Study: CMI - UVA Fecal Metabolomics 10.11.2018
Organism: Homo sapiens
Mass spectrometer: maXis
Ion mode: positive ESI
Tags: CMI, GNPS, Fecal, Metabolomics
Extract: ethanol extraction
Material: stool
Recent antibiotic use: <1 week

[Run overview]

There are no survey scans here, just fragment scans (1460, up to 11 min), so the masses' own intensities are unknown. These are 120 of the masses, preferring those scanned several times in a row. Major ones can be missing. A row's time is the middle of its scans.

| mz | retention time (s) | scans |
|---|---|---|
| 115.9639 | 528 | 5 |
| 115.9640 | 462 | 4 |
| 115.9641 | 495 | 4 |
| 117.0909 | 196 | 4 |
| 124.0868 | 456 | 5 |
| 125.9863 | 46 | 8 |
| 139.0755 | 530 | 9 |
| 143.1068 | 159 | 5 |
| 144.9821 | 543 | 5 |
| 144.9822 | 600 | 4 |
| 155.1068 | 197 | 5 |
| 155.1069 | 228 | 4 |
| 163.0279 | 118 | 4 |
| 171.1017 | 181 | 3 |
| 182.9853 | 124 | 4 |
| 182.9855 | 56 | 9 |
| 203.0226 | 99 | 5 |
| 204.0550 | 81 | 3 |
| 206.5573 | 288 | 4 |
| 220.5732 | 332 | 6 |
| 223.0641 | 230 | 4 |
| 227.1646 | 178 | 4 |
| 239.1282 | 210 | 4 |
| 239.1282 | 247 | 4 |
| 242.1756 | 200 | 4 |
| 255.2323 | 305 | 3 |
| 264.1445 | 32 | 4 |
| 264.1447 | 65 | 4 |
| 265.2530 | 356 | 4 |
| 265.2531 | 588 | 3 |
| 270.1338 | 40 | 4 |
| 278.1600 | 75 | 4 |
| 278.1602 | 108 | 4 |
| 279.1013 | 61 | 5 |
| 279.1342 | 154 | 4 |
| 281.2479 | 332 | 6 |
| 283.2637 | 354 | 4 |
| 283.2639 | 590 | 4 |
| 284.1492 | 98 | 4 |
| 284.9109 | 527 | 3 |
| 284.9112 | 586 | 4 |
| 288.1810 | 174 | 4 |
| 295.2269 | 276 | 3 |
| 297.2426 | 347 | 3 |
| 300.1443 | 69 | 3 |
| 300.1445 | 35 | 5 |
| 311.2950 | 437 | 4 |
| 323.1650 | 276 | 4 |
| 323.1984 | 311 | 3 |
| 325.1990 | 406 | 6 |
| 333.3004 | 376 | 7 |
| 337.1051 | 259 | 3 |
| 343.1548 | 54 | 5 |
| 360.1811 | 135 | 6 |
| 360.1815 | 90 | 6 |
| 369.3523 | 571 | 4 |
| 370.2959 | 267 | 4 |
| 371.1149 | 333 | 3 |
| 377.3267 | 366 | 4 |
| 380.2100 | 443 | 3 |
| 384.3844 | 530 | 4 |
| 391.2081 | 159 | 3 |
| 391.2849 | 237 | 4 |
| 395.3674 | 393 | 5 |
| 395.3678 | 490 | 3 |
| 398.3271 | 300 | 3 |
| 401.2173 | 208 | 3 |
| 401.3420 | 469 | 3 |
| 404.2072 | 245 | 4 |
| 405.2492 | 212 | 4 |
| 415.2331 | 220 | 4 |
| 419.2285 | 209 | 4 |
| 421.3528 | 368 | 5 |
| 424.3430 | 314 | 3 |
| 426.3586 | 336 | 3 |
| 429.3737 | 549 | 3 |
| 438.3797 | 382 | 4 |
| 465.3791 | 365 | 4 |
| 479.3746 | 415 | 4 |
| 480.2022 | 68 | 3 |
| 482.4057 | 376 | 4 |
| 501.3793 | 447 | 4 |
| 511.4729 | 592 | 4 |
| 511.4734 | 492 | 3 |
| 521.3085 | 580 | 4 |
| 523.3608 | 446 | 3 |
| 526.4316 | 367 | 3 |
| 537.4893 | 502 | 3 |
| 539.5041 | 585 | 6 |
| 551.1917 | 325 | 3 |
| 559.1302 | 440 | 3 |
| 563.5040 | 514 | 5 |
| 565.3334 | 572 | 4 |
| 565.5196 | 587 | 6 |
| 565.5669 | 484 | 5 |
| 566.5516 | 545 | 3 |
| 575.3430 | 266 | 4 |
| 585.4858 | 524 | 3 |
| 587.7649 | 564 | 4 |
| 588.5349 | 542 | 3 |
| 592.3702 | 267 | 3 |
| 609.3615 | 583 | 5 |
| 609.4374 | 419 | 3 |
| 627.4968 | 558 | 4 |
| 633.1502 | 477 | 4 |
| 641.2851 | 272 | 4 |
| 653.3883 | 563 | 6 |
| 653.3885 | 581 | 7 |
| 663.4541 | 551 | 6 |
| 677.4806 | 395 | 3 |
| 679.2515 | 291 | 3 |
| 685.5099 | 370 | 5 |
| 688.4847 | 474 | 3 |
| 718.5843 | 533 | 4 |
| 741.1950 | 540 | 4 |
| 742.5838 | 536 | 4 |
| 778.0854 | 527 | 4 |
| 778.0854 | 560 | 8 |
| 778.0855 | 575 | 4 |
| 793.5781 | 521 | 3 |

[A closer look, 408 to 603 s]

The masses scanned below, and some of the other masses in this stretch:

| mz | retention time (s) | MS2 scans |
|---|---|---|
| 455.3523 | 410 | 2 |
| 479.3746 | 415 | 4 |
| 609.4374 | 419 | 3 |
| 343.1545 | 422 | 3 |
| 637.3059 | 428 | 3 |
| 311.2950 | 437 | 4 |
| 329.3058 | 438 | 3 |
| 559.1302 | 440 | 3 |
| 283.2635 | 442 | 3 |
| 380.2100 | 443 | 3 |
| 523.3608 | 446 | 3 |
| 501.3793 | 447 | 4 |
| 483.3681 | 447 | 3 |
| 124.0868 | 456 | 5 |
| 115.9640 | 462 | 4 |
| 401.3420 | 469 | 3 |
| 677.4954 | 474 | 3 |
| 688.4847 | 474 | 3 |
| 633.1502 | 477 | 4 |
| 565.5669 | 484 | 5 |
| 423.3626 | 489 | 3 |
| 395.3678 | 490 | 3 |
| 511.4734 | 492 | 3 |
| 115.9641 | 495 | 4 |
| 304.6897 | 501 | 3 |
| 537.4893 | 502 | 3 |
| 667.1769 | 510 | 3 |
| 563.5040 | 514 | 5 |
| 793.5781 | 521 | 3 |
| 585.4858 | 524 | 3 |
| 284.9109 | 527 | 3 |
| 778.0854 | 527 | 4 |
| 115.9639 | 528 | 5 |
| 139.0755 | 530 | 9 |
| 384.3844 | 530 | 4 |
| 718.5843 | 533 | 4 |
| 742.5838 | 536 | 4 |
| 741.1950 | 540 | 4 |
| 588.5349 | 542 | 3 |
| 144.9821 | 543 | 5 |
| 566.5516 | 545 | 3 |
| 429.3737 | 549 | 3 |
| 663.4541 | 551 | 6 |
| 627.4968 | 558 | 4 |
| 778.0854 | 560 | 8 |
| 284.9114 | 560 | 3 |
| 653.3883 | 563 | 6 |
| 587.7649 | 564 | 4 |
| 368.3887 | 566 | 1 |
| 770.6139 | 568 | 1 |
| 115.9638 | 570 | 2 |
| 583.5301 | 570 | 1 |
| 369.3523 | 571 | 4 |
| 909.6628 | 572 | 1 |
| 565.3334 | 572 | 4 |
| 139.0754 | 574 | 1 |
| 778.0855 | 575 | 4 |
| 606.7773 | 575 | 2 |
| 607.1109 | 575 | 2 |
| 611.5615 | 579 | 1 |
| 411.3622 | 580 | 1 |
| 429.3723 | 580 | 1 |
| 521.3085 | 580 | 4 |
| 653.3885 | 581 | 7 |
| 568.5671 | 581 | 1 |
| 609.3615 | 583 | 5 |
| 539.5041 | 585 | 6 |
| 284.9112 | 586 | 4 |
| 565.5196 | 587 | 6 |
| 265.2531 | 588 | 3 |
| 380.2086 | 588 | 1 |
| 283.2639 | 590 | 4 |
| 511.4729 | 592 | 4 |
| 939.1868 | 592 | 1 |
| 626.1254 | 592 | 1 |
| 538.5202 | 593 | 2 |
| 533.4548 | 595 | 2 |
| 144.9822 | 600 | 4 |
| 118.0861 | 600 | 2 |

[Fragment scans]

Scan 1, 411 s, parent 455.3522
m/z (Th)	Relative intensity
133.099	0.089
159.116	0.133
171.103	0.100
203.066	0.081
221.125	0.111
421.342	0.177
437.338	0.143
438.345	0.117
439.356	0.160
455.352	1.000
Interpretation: The ion is C30H47O3+.

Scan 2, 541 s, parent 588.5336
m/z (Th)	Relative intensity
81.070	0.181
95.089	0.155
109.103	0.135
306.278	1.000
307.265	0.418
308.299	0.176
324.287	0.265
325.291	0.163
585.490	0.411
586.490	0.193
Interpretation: The ion is C38H70NO3+. A better scan would help confirm this.

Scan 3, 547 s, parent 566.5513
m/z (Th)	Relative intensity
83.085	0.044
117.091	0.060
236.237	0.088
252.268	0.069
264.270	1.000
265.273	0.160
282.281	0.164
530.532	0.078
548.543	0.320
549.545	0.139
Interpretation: Cer 18:1;O2/18:0, C36H71NO3, [M+H]+; ceramide by its class-specific fragments.
Assigned peaks: 83.085 = C6H11+; 117.091 = C6H13O2+; 236.237 = C16H30N+; 252.268 = C17H34N+; 264.270 = C18H34N+

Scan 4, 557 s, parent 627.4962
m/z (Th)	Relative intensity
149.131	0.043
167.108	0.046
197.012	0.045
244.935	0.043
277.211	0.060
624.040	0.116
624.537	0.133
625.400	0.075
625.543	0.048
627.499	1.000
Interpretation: Formula: undetermined. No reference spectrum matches.

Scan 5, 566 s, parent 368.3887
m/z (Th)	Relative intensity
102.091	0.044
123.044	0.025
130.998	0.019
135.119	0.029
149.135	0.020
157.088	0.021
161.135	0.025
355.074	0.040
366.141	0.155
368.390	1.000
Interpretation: Best ion formula, uncertain: C24H50NO+. The call may need more than this one scan.

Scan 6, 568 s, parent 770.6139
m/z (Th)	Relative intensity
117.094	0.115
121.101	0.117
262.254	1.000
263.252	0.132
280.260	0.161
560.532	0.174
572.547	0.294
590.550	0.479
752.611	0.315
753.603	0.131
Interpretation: C44H84NO9+; most likely C44H83NO9 as [M+H]+. No structure assigned. A better scan would help confirm this.
Assigned peaks: 121.101 = C9H13+; 262.254 = C18H32N+; 560.532 = C41H68+•; 590.550 = C38H72NO3+ (C6H12O6 lost)

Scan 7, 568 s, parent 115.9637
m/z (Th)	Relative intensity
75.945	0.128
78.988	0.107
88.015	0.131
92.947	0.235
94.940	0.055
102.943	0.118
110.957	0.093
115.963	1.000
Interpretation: Likely inorganic or metal-containing ion. A better scan would help confirm this.

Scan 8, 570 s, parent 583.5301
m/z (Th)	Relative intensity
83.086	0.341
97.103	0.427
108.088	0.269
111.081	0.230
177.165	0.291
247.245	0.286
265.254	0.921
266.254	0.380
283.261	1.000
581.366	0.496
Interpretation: Best ion formula, uncertain: C36H71O5+.

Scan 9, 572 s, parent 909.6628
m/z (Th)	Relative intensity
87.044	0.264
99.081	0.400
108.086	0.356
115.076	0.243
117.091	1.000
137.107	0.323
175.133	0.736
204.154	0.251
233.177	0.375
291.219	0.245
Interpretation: Low-mass fragments fit 137.107 C8H13N2+, 117.091 C6H13O2+, 99.081 C6H11O+, 87.044 C4H7O2+. Formula: undetermined. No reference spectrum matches.

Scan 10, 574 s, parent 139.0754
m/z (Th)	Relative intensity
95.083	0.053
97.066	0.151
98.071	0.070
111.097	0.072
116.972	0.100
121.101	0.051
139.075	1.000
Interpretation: C8H11O2+; most likely C8H10O2 as [M+H]+. No structure assigned.

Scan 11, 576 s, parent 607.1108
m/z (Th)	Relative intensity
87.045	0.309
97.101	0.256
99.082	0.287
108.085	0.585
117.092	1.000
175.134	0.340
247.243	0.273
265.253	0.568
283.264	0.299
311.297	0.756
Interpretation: Low-mass fragments fit 97.101 C7H13+, 87.045 C4H7O2+. Formula: undetermined. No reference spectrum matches.

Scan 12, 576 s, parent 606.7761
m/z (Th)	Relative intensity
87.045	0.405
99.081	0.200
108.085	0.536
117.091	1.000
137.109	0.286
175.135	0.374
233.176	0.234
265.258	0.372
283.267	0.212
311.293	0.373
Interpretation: Low-mass fragments fit 117.091 C6H13O2+, 87.045 C4H7O2+. Formula: undetermined. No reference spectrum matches.

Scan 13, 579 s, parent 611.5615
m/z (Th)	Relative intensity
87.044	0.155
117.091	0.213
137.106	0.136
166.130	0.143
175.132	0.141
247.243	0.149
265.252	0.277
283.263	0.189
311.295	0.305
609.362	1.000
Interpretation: Best ion formula, uncertain: C38H75O5+.

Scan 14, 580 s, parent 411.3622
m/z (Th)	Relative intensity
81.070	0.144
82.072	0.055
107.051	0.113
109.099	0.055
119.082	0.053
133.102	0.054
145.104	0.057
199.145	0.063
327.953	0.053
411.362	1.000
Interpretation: Best ion formula, uncertain: C29H47O+. A better scan would help confirm this.

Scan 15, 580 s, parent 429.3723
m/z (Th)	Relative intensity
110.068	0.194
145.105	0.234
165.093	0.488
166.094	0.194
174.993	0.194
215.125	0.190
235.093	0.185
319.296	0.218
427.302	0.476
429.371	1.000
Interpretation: The ion is C29H49O2+. A better scan would help confirm this. Some main peaks are unassigned, so the spectrum may be mixed.

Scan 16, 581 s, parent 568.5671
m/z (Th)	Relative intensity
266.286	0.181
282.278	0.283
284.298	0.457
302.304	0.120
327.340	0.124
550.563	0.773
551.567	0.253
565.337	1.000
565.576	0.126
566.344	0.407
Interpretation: The ion is C36H74NO3+.

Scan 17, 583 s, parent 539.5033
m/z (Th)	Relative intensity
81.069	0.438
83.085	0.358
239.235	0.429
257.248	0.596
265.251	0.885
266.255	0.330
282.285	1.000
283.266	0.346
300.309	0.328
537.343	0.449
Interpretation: The ion is C34H67O4+.

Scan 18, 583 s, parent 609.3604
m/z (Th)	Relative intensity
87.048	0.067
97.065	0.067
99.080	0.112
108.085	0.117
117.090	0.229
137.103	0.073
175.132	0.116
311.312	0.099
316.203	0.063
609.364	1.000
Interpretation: Low-mass fragments fit 97.065 C6H9O+. Formula: undetermined. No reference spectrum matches.

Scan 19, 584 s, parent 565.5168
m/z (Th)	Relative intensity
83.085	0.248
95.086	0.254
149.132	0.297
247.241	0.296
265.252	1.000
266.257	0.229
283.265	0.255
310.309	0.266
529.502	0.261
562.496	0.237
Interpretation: The ion is C36H69O4+. A better scan would help confirm this.
Assigned peaks: 83.085 = C6H11+; 95.086 = C7H11+; 149.132 = C11H17+; 247.241 = C18H31+; 265.252 = C18H33O+

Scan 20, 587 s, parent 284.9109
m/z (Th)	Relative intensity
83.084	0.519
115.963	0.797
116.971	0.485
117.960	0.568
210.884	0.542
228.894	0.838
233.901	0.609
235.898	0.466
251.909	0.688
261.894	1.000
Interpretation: Likely inorganic or metal-containing ion.

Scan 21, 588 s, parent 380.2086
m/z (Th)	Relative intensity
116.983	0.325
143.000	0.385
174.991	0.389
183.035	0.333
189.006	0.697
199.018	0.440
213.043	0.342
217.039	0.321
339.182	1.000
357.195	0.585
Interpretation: Formula: undetermined. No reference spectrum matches.

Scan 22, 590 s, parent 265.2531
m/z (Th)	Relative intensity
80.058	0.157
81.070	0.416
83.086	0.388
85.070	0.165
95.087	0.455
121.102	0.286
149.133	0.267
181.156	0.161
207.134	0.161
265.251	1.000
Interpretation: Low-mass fragments fit 149.133 C11H17+, 121.102 C9H13+, 83.086 C6H11+, 81.070 C6H9+. Formula: undetermined. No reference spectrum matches.

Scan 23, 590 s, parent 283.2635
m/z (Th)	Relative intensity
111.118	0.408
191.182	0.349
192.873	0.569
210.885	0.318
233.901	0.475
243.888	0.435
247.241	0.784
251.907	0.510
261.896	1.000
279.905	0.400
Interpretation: Best ion formula, uncertain: C18H35O2+. Some main peaks are unassigned, so the spectrum may be mixed.

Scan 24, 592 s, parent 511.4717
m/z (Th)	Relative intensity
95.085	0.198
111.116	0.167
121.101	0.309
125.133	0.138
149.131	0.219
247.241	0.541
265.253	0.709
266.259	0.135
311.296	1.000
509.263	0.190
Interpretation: The ion is C32H63O4+.

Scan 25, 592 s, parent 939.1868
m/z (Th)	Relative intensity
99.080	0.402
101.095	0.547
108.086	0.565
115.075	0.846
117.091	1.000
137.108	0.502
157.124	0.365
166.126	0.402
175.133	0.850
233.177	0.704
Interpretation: Low-mass fragments fit 137.108 C8H13N2+, 117.091 C6H13O2+. Formula: undetermined. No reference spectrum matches.

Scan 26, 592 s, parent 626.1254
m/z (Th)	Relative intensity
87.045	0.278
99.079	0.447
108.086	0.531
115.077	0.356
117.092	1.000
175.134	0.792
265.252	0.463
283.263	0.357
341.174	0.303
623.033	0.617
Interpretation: Low-mass fragments fit 117.092 C6H13O2+. Formula: undetermined. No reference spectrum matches.

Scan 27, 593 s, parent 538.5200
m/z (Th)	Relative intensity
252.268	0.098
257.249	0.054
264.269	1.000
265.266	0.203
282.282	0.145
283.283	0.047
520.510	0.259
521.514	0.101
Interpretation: Tentatively the lipid Cer 34:1;O2 (C34H67NO3, [M+H]+).
Assigned peaks: 257.249 = C16H33O2+; 264.269 = C18H34N+; 520.510 = C34H66NO2+ (H2O lost)

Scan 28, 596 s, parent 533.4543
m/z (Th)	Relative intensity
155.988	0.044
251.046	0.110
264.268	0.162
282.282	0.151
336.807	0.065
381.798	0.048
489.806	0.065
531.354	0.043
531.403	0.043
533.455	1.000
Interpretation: Best ion formula, uncertain: C29H61N2O6+. A better scan would help confirm this.

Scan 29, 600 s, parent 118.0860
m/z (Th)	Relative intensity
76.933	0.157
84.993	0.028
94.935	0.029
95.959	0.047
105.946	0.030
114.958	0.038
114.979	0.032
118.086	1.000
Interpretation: The ion is C5H12NO2+. A better scan would help confirm this.

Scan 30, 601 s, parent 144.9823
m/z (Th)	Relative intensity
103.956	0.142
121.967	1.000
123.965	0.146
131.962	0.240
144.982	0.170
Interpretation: Likely inorganic or metal-containing ion.

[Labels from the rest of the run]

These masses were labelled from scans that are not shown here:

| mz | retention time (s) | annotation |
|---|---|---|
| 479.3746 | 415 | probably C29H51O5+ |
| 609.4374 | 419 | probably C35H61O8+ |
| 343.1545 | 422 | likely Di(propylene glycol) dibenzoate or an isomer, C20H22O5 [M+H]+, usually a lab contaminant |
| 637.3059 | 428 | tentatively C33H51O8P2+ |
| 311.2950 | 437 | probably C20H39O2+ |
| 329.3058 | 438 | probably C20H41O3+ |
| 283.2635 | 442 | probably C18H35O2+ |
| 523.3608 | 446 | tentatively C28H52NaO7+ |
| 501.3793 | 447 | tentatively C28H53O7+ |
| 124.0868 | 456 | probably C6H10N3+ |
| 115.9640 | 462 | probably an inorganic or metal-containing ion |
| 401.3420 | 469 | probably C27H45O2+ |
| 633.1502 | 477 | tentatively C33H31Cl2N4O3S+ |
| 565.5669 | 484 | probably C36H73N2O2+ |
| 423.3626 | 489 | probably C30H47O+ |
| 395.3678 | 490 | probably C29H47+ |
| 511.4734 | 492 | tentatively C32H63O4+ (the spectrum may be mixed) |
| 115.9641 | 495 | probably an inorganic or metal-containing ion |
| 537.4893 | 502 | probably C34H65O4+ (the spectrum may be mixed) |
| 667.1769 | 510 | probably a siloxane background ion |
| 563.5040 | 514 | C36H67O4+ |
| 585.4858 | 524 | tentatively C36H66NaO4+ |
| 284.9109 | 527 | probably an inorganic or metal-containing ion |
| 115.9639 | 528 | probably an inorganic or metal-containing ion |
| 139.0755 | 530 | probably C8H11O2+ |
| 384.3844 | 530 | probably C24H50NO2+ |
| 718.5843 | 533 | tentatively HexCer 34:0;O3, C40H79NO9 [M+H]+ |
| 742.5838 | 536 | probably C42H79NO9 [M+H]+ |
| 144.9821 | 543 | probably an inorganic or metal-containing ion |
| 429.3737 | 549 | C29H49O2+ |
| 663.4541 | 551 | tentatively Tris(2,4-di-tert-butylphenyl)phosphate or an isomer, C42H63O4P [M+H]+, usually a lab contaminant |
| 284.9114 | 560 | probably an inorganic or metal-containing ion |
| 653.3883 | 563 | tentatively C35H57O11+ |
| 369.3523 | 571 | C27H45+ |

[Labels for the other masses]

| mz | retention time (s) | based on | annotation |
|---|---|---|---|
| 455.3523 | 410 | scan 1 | probably C30H47O3+ |
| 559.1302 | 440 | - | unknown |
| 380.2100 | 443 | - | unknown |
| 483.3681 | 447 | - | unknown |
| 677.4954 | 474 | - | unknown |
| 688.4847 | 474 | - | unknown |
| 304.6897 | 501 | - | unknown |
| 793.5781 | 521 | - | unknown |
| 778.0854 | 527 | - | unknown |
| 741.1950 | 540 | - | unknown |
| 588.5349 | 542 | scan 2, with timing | probably C38H70NO3+, though it may just be [M+Na]+ of the molecule that gives 566.5516 (Cer 18:1;O2/18:0) |
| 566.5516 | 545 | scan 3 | Cer 18:1;O2/18:0, C36H71NO3 [M+H]+ |
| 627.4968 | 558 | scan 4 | unknown |
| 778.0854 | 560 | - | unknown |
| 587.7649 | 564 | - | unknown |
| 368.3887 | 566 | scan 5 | tentatively C24H50NO+ |
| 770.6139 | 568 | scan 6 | probably C44H83NO9 [M+H]+ |
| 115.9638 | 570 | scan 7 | probably an inorganic or metal-containing ion |
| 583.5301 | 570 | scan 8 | tentatively C36H71O5+ |
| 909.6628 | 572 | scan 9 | unknown |
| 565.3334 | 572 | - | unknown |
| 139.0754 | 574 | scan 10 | probably C8H10O2 [M+H]+ |
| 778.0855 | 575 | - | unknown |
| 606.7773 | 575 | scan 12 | unknown |
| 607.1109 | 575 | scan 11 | unknown |
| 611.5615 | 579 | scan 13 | tentatively C38H75O5+ |
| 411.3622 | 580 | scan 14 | tentatively C29H47O+ |
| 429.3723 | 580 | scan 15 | probably C29H49O2+ (the spectrum may be mixed) |
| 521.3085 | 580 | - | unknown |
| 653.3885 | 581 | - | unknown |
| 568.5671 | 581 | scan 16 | probably C36H74NO3+ |
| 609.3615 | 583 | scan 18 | unknown |
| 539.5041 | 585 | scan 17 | probably C34H67O4+ |
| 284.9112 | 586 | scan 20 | probably an inorganic or metal-containing ion |
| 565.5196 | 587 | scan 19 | probably C36H69O4+ |
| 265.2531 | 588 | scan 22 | unknown |
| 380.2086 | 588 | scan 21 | unknown |
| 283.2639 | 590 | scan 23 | tentatively C18H35O2+ (the spectrum may be mixed) |
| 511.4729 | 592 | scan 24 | probably C32H63O4+ |
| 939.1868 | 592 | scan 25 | unknown |
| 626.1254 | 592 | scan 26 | unknown |
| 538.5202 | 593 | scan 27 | tentatively Cer 34:1;O2, C34H67NO3 [M+H]+ |
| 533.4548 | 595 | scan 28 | tentatively C29H61N2O6+ |
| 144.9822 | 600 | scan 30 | probably an inorganic or metal-containing ion |
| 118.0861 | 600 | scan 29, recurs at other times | probably C5H12NO2+ (perhaps background, or a peak's tail) |